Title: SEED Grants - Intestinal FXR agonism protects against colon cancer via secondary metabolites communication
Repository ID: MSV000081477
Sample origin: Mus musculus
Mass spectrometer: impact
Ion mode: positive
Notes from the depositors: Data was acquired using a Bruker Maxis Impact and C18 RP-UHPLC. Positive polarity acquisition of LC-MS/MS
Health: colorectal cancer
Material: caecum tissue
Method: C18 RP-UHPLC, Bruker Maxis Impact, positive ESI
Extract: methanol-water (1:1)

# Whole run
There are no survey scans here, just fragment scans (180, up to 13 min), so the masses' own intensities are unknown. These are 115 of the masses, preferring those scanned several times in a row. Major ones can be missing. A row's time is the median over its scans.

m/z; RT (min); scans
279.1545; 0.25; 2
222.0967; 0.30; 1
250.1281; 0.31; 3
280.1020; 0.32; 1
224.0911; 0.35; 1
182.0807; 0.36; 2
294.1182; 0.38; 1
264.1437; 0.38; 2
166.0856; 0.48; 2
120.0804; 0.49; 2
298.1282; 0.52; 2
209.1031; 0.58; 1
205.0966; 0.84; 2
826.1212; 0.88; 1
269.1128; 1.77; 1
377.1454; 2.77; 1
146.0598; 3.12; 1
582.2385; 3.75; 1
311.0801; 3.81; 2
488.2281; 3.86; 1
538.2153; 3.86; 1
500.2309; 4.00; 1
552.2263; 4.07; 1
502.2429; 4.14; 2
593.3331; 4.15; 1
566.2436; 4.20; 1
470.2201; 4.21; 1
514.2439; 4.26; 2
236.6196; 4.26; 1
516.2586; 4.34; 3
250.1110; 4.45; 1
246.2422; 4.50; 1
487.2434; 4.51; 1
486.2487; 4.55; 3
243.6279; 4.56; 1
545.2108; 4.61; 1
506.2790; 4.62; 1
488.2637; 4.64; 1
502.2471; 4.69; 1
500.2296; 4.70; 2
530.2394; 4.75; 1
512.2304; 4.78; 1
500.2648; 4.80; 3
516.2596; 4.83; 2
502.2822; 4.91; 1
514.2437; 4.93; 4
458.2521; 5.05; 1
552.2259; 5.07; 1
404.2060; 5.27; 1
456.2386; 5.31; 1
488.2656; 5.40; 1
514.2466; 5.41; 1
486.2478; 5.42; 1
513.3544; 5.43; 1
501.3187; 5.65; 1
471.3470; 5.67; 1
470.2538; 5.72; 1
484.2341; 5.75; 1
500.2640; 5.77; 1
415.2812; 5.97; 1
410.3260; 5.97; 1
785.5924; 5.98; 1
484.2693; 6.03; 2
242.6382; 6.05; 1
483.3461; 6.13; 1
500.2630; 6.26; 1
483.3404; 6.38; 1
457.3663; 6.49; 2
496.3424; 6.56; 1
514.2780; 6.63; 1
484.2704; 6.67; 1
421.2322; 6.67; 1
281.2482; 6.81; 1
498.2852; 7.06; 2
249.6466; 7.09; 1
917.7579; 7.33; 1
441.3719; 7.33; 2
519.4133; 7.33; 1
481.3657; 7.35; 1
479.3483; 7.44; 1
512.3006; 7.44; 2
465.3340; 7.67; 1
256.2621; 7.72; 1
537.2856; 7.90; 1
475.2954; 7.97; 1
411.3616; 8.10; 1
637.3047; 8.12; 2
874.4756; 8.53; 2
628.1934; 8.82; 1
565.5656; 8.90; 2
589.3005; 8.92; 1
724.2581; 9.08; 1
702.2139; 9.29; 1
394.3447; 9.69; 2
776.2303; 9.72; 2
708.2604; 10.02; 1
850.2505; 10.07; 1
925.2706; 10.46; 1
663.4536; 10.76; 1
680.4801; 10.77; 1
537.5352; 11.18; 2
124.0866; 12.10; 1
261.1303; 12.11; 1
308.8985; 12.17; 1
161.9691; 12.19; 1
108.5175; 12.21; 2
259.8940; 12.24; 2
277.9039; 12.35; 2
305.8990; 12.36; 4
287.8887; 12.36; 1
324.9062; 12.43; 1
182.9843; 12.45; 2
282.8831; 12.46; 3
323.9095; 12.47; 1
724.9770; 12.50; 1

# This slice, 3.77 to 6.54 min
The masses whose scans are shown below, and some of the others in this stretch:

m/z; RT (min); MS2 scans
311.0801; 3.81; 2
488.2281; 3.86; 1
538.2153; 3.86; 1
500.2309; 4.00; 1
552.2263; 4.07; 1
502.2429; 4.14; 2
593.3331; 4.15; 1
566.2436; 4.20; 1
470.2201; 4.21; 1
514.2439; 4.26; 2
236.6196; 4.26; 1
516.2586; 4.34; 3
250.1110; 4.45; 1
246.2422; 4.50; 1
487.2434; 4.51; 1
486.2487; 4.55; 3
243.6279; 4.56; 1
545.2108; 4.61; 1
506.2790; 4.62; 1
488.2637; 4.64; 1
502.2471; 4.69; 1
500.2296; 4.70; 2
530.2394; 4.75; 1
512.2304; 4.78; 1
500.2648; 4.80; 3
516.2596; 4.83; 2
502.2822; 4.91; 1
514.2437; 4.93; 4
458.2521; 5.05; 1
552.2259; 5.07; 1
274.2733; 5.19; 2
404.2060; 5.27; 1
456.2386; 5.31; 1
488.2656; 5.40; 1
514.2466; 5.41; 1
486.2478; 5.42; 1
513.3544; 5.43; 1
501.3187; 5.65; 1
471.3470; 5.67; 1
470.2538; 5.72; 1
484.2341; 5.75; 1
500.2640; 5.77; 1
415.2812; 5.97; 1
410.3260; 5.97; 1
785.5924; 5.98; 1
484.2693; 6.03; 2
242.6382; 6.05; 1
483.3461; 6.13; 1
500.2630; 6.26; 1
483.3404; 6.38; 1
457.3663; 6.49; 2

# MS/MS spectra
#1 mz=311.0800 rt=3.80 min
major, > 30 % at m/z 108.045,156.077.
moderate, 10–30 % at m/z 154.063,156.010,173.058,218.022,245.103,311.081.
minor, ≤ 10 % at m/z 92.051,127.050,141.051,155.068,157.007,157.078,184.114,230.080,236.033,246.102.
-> Likely Sulfadimethoxine, COc1cc(NS(=O)(=O)c2ccc(N)cc2)nc(OC)n1 (C12H14N4O4S, [M+H]+). Confidence 0.77. Likely class: Benzene and substituted derivatives.
Peaks:
m/z 311.081 C12H15N4O4S+ precursor
m/z 245.103 C12H13N4O2+ (loss of H2O2S)
m/z 218.022 C6H8N3O4S+ (piece *S(=O)(=O)Nc1cc(OC)nc(OC)n1)
m/z 173.058 C9H7N3O+•
m/z 156.077 C6H10N3O2+ (piece *Nc1cc(OC)nc(OC)n1)
m/z 156.010 C4H4N4OS+•
m/z 154.063 C8H10O3+•
m/z 108.045 C6H6NO+
Possible structures for C12H14N4O4S [M+H]+ (probability):
Sulfadimethoxine, COc1cc(NS(=O)(=O)c2ccc(N)cc2)nc(OC)n1 (77%)
sulphamoprine, COc1cc(OC)nc(NS(=O)(=O)c2ccc(N)cc2)n1 (9%)
Sulfadoxine, COc1ncnc(NS(=O)(=O)c2ccc(N)cc2)c1OC (5%)
other (9%)

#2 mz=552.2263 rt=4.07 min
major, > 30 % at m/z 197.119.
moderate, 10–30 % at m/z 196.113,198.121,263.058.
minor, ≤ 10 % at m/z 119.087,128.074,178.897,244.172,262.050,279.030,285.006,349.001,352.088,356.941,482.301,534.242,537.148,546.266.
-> Ion formula probably C23H38NO14+. This scan alone may not settle the call. Confidence 0.77.
Peaks:
m/z 263.058 C16H9NO3+•
m/z 197.119 C14H15N+•

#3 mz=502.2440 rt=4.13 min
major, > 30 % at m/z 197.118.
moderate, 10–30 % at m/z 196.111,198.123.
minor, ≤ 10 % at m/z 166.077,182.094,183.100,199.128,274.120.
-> Ion formula probably C27H36NO8+. This scan alone may not settle the call.

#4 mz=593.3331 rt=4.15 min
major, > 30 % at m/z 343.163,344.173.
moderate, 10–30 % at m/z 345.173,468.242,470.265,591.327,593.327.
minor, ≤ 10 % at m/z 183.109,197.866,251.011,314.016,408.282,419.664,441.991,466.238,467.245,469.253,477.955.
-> Likely formula C33H44N4O6 ([M+H]+, ion C33H45N4O6+). Confidence 0.83. Likely class: Tetrapyrroles and derivatives.
Peaks:
m/z 593.327 C33H45N4O6+ precursor
m/z 468.242 C30H32N2O3+•
m/z 466.238 C31H32NO3+
m/z 408.282 C22H38N3O4+
m/z 345.173 C23H23NO2+•
m/z 344.173 C19H24N2O4+•
m/z 343.163 C19H23N2O4+
Possible structures for C33H44N4O6 [M+H]+ (probability):
CCC1=C(C)C(=O)NC1CC1=NC(=Cc2[nH]c(CC3NC(=O)C(CC)C3C)c(C)c2CCC(=O)O)C(CCC(=O)O)=C1C (in silico) (12%)
CCC=C(C)C(Cc1[nH]c(C=C2N=C(CC3NC(=O)C(C)=C3CC)C(C)=C2CCC(=O)O)c(CCC(=O)O)c1C)NC=O (4%)
other (84%)

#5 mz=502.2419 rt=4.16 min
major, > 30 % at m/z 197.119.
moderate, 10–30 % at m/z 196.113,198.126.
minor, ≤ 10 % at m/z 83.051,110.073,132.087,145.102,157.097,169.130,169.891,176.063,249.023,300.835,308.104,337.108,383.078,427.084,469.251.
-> Ion formula probably C27H36NO8+. This scan alone may not settle the call. Confidence 0.64.
Peaks:
m/z 197.119 C14H15N+•
m/z 145.102 C11H13+

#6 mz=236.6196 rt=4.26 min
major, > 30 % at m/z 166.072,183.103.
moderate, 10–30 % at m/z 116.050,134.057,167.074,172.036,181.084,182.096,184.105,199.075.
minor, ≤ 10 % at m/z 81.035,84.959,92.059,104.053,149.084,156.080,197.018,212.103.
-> Unknown.

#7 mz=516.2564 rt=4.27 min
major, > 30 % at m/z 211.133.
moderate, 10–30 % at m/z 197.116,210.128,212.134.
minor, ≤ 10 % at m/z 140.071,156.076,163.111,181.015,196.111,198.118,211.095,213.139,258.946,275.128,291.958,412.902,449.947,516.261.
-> Ion formula probably C28H38NO8+. This scan alone may not settle the call. Confidence 0.62.
Peaks:
m/z 516.261 C28H38NO8+ precursor
m/z 211.133 C12H19O3+
m/z 210.128 C15H16N+
m/z 197.116 C11H17O3+

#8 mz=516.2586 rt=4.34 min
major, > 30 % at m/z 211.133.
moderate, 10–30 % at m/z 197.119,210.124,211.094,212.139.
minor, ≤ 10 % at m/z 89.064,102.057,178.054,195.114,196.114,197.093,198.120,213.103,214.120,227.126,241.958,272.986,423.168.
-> Ion formula probably C28H38NO8+. This scan alone may not settle the call. Confidence 0.75.
Peaks:
m/z 227.126 C12H19O4+
m/z 211.133 C12H19O3+
m/z 210.124 C12H18O3+•
m/z 197.119 C14H15N+•

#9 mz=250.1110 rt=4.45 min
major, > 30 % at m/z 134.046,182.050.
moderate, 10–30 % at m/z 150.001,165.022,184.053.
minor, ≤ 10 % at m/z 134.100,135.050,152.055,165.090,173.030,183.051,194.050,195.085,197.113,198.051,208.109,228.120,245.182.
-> Ion formula probably C11H16N5S+. This scan alone may not settle the call.

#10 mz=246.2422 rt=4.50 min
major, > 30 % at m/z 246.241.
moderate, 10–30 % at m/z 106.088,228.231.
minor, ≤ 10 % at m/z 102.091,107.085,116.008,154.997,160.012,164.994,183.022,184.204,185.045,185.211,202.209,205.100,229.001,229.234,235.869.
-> Ion formula C14H32NO2+; adduct and structure open.

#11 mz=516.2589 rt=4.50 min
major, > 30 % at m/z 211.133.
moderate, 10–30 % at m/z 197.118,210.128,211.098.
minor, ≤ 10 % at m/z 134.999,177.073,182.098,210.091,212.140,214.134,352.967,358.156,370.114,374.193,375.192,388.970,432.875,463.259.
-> Ion formula probably C28H38NO8+. Confidence 0.53.
Peaks:
m/z 211.133 C12H19O3+
m/z 211.098 C14H13NO+•
m/z 210.128 C15H16N+
m/z 197.118 C11H17O3+

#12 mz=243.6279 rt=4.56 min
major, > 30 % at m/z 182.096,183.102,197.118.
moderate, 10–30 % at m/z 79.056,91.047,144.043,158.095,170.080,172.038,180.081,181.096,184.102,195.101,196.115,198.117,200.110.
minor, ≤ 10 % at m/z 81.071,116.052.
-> No annotation.

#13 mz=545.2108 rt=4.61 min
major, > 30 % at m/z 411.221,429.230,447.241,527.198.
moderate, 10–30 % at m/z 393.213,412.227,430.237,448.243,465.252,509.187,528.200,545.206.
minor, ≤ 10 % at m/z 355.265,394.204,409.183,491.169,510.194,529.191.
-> Neutral losses: H2O to 527.198, 2 H2O to 509.187, SO3 to 465.252.

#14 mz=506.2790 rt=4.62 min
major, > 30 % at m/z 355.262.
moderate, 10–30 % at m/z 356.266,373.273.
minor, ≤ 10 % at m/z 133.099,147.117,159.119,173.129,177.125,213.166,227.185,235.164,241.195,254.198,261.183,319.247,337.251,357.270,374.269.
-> Ion formula C24H44NO8S+; adduct and structure open. This scan alone may not settle the call.

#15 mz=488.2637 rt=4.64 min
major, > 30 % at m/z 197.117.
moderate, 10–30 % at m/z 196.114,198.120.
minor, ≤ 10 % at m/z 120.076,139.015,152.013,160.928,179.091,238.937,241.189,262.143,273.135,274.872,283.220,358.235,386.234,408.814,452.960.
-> Ion formula probably C27H38NO7+. This scan alone may not settle the call. Confidence 0.78.
Peaks:
m/z 358.235 C22H32NO3+
m/z 262.143 C15H20NO3+
m/z 197.117 C11H17O3+
m/z 179.091 C7H15O5+

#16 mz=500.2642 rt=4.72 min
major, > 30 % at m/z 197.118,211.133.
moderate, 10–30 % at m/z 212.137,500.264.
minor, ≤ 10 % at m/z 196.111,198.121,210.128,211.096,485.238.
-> Ion formula probably C31H35N2O4+. What was isolated is the M+1 isotope of that ion. Confidence 0.51.

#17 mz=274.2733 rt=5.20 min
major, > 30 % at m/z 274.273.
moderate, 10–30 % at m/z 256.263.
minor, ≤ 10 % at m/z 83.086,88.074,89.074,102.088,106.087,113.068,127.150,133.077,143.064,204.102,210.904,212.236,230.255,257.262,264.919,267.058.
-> Ion formula C16H36NO2+; adduct and structure open. This scan alone may not settle the call. Confidence 0.97.
Peaks:
m/z 274.273 C16H36NO2+ precursor
m/z 256.263 C16H34NO+ (loss of H2O)
m/z 212.236 C14H30N+ (loss of C2H6O2)
m/z 83.086 C6H11+
Possible structures (probability):
Palmitic acid, CCCCCCCCCCCCCCCC(=O)O as [M+NH4]+ (29%)
Lauryldiethanolamine, CCCCCCCCCCCCN(CCO)CCO as [M+H]+ (11%)
other (60%)

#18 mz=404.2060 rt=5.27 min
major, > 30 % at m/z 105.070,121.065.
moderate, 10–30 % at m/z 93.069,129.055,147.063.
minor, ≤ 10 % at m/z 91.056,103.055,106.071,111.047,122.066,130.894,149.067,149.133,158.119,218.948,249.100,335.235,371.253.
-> Ion formula probably C22H30NO6+. This scan alone may not settle the call. Confidence 0.74.
Peaks:
m/z 129.055 C6H9O3+
m/z 121.065 C8H9O+
m/z 105.070 C8H9+

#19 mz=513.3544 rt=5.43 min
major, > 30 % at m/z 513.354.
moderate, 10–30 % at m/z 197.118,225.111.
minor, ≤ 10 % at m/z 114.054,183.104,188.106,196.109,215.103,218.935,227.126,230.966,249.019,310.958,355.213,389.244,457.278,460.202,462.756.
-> Ion formula C30H50NaO5+; adduct and structure open. Another ion of the same compound would help confirm this.

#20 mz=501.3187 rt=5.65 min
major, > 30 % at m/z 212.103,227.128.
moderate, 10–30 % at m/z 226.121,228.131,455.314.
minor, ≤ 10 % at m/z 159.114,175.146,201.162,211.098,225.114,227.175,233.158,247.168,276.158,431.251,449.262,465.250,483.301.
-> Likely formula C30H44O6 ([M+H]+, ion C30H45O6+). This scan alone may not settle the call. Confidence 0.71.
Peaks:
m/z 455.314 C29H43O4+ (loss of CH2O2)
m/z 247.168 C16H23O2+
m/z 227.128 C12H19O4+
m/z 212.103 C11H16O4+•
m/z 201.162 C15H21+

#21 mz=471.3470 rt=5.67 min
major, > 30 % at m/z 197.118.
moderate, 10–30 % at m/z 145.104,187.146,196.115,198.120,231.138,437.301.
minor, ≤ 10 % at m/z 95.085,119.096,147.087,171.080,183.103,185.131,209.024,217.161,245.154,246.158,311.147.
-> Ion formula probably C30H47O4+.

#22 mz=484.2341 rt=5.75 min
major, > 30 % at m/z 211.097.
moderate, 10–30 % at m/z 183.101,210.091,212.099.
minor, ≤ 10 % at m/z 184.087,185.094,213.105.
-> Tentatively CN(C(=O)Oc1cccc(-c2ccc(N3CCOCC3)cc2)c1)C1(c2ccnc(C#N)n2)CCCC1 or a related isomer (C28H29N5O3, [M+H]+). Confidence 0.51.
Peaks:
m/z 211.097 C12H11N4+
m/z 210.091 C14H12NO+
m/z 184.087 C11H10N3+
m/z 183.101 C10H15O3+

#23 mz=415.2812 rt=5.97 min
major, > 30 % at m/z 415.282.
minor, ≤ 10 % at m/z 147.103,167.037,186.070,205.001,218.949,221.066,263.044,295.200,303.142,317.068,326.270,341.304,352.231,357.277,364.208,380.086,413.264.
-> Ion formula probably C24H40NaO4+.

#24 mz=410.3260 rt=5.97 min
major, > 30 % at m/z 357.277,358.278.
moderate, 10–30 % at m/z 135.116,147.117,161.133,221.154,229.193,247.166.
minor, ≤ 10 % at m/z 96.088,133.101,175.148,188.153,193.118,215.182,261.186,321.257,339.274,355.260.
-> Likely formula C24H40O4 ([M+NH4]+, ion C24H44NO4+). Confidence 0.76. Likely class: Steroids and steroid derivatives.
Peaks:
m/z 357.277 C24H37O2+ (loss of 2 H2O + NH3)
m/z 321.257 C24H33+
m/z 221.154 C14H21O2+
m/z 175.148 C13H19+
m/z 161.133 C12H17+
m/z 147.117 C11H15+
m/z 135.116 C10H15+
m/z 133.101 C10H13+
Possible structures for C24H40O4 [M+NH4]+ (probability):
Deoxycholic acid, CC(CCC(=O)O)C1CCC2C3CCC4CC(O)CCC4(C)C3CC(O)C12C (25%)
Hyodeoxycholic acid, CC(CCC(=O)O)C1CCC2C3CC(O)C4CC(O)CCC4(C)C3CCC12C (8%)
Isodeoxycholic acid, CC(CCC(=O)O)C1CCC2C3C(O)CC4CCCCC4(C)C3CC(O)C12C (5%)
ChenoDeoxyCholic acid, CC(CCC(=O)O)C1CCC2C3C(O)CC4CC(O)CCC4(C)C3CCC12C (4%)
other (58%)

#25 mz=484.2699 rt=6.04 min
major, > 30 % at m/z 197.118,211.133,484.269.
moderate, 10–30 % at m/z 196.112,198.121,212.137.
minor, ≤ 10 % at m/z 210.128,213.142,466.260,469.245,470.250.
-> Ion formula probably C31H35N2O3+. What was isolated is the M+1 isotope of that ion. Confidence 0.60.

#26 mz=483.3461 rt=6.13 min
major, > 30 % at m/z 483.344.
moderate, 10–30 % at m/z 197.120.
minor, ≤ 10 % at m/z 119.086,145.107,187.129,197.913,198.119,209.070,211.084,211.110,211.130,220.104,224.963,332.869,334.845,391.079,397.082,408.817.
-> Ion formula probably C29H48NaO4+. This scan alone may not settle the call.

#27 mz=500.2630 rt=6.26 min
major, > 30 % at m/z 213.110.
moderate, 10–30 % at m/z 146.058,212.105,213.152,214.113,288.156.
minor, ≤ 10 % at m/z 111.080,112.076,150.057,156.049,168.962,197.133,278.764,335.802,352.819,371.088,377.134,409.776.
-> Low-mass fragments fit 112.076 C6H10NO+, 111.080 C7H11O+.

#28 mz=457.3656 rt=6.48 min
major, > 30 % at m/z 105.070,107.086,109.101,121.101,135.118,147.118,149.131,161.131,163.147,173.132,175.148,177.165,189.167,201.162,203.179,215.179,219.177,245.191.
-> Likely formula C30H48O3 ([M+H]+, ion C30H49O3+).

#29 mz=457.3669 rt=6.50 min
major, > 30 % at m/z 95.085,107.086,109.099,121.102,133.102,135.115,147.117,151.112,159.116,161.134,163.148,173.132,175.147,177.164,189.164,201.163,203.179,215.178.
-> Likely formula C30H48O3 ([M+H]+, ion C30H49O3+). Confidence 0.75.
Peaks:
m/z 215.178 C16H23+
m/z 203.179 C15H23+
m/z 201.163 C15H21+
m/z 189.164 C14H21+
m/z 177.164 C13H21+
m/z 175.147 C13H19+
m/z 173.132 C13H17+
m/z 163.148 C12H19+
m/z 159.116 C12H15+
m/z 151.112 C10H15O+
m/z 147.117 C11H15+
m/z 107.086 C8H11+
m/z 95.085 C7H11+

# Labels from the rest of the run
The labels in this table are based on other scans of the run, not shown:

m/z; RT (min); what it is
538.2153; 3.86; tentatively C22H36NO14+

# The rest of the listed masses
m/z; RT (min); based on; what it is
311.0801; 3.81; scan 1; likely Sulfadimethoxine, C12H14N4O4S [M+H]+, often an added standard
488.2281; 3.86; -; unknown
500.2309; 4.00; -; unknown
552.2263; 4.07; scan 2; tentatively C23H38NO14+
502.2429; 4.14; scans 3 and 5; tentatively C27H36NO8+
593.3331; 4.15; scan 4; probably C33H44N4O6 [M+H]+
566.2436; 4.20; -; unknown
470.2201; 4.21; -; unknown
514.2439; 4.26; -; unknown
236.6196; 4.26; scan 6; unknown
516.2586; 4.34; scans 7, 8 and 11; tentatively C28H38NO8+
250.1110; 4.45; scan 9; tentatively C11H16N5S+
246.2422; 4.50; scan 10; probably C14H32NO2+
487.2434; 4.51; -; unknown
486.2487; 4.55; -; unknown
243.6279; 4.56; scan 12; unknown
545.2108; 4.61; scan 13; unknown
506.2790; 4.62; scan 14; probably C24H44NO8S+
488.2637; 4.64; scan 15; tentatively C27H38NO7+
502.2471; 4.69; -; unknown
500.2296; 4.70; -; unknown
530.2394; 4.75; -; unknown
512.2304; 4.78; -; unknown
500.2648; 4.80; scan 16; perhaps an isotope peak of C31H35N2O4+
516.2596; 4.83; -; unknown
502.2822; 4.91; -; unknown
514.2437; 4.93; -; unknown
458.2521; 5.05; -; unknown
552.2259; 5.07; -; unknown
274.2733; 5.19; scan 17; probably C16H36NO2+
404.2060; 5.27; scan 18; tentatively C22H30NO6+
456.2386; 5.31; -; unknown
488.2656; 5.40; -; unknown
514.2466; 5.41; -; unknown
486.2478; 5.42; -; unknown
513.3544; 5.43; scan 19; probably C30H50NaO5+
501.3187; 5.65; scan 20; probably C30H44O6 [M+H]+
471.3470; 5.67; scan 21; tentatively C30H47O4+
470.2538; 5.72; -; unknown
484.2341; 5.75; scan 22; tentatively CN(C(=O)Oc1cccc(-c2ccc(N3CCOCC3)cc2)c1)C1(c2ccnc(C#N)n2)CCCC1 or an isomer, C28H29N5O3 [M+H]+
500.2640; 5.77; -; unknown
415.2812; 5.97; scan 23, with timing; probably [M+Na]+ of the molecule that gives 410.3260 (C24H40O4)
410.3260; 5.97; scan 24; probably C24H40O4 [M+NH4]+
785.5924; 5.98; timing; probably [2M+H]+ of the molecule that gives 410.3260 (C24H40O4)
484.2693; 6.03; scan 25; perhaps an isotope peak of C31H35N2O3+
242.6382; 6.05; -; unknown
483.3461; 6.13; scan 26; tentatively C29H48NaO4+
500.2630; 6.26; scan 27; unknown
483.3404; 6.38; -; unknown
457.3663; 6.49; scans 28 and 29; probably C30H48O3 [M+H]+

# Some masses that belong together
- At 5.97 min, 3 masses probably come from one molecule, C24H40O4: 410.3260 [M+NH4]+, 415.2812 [M+Na]+ and 785.5924 [2M+H]+.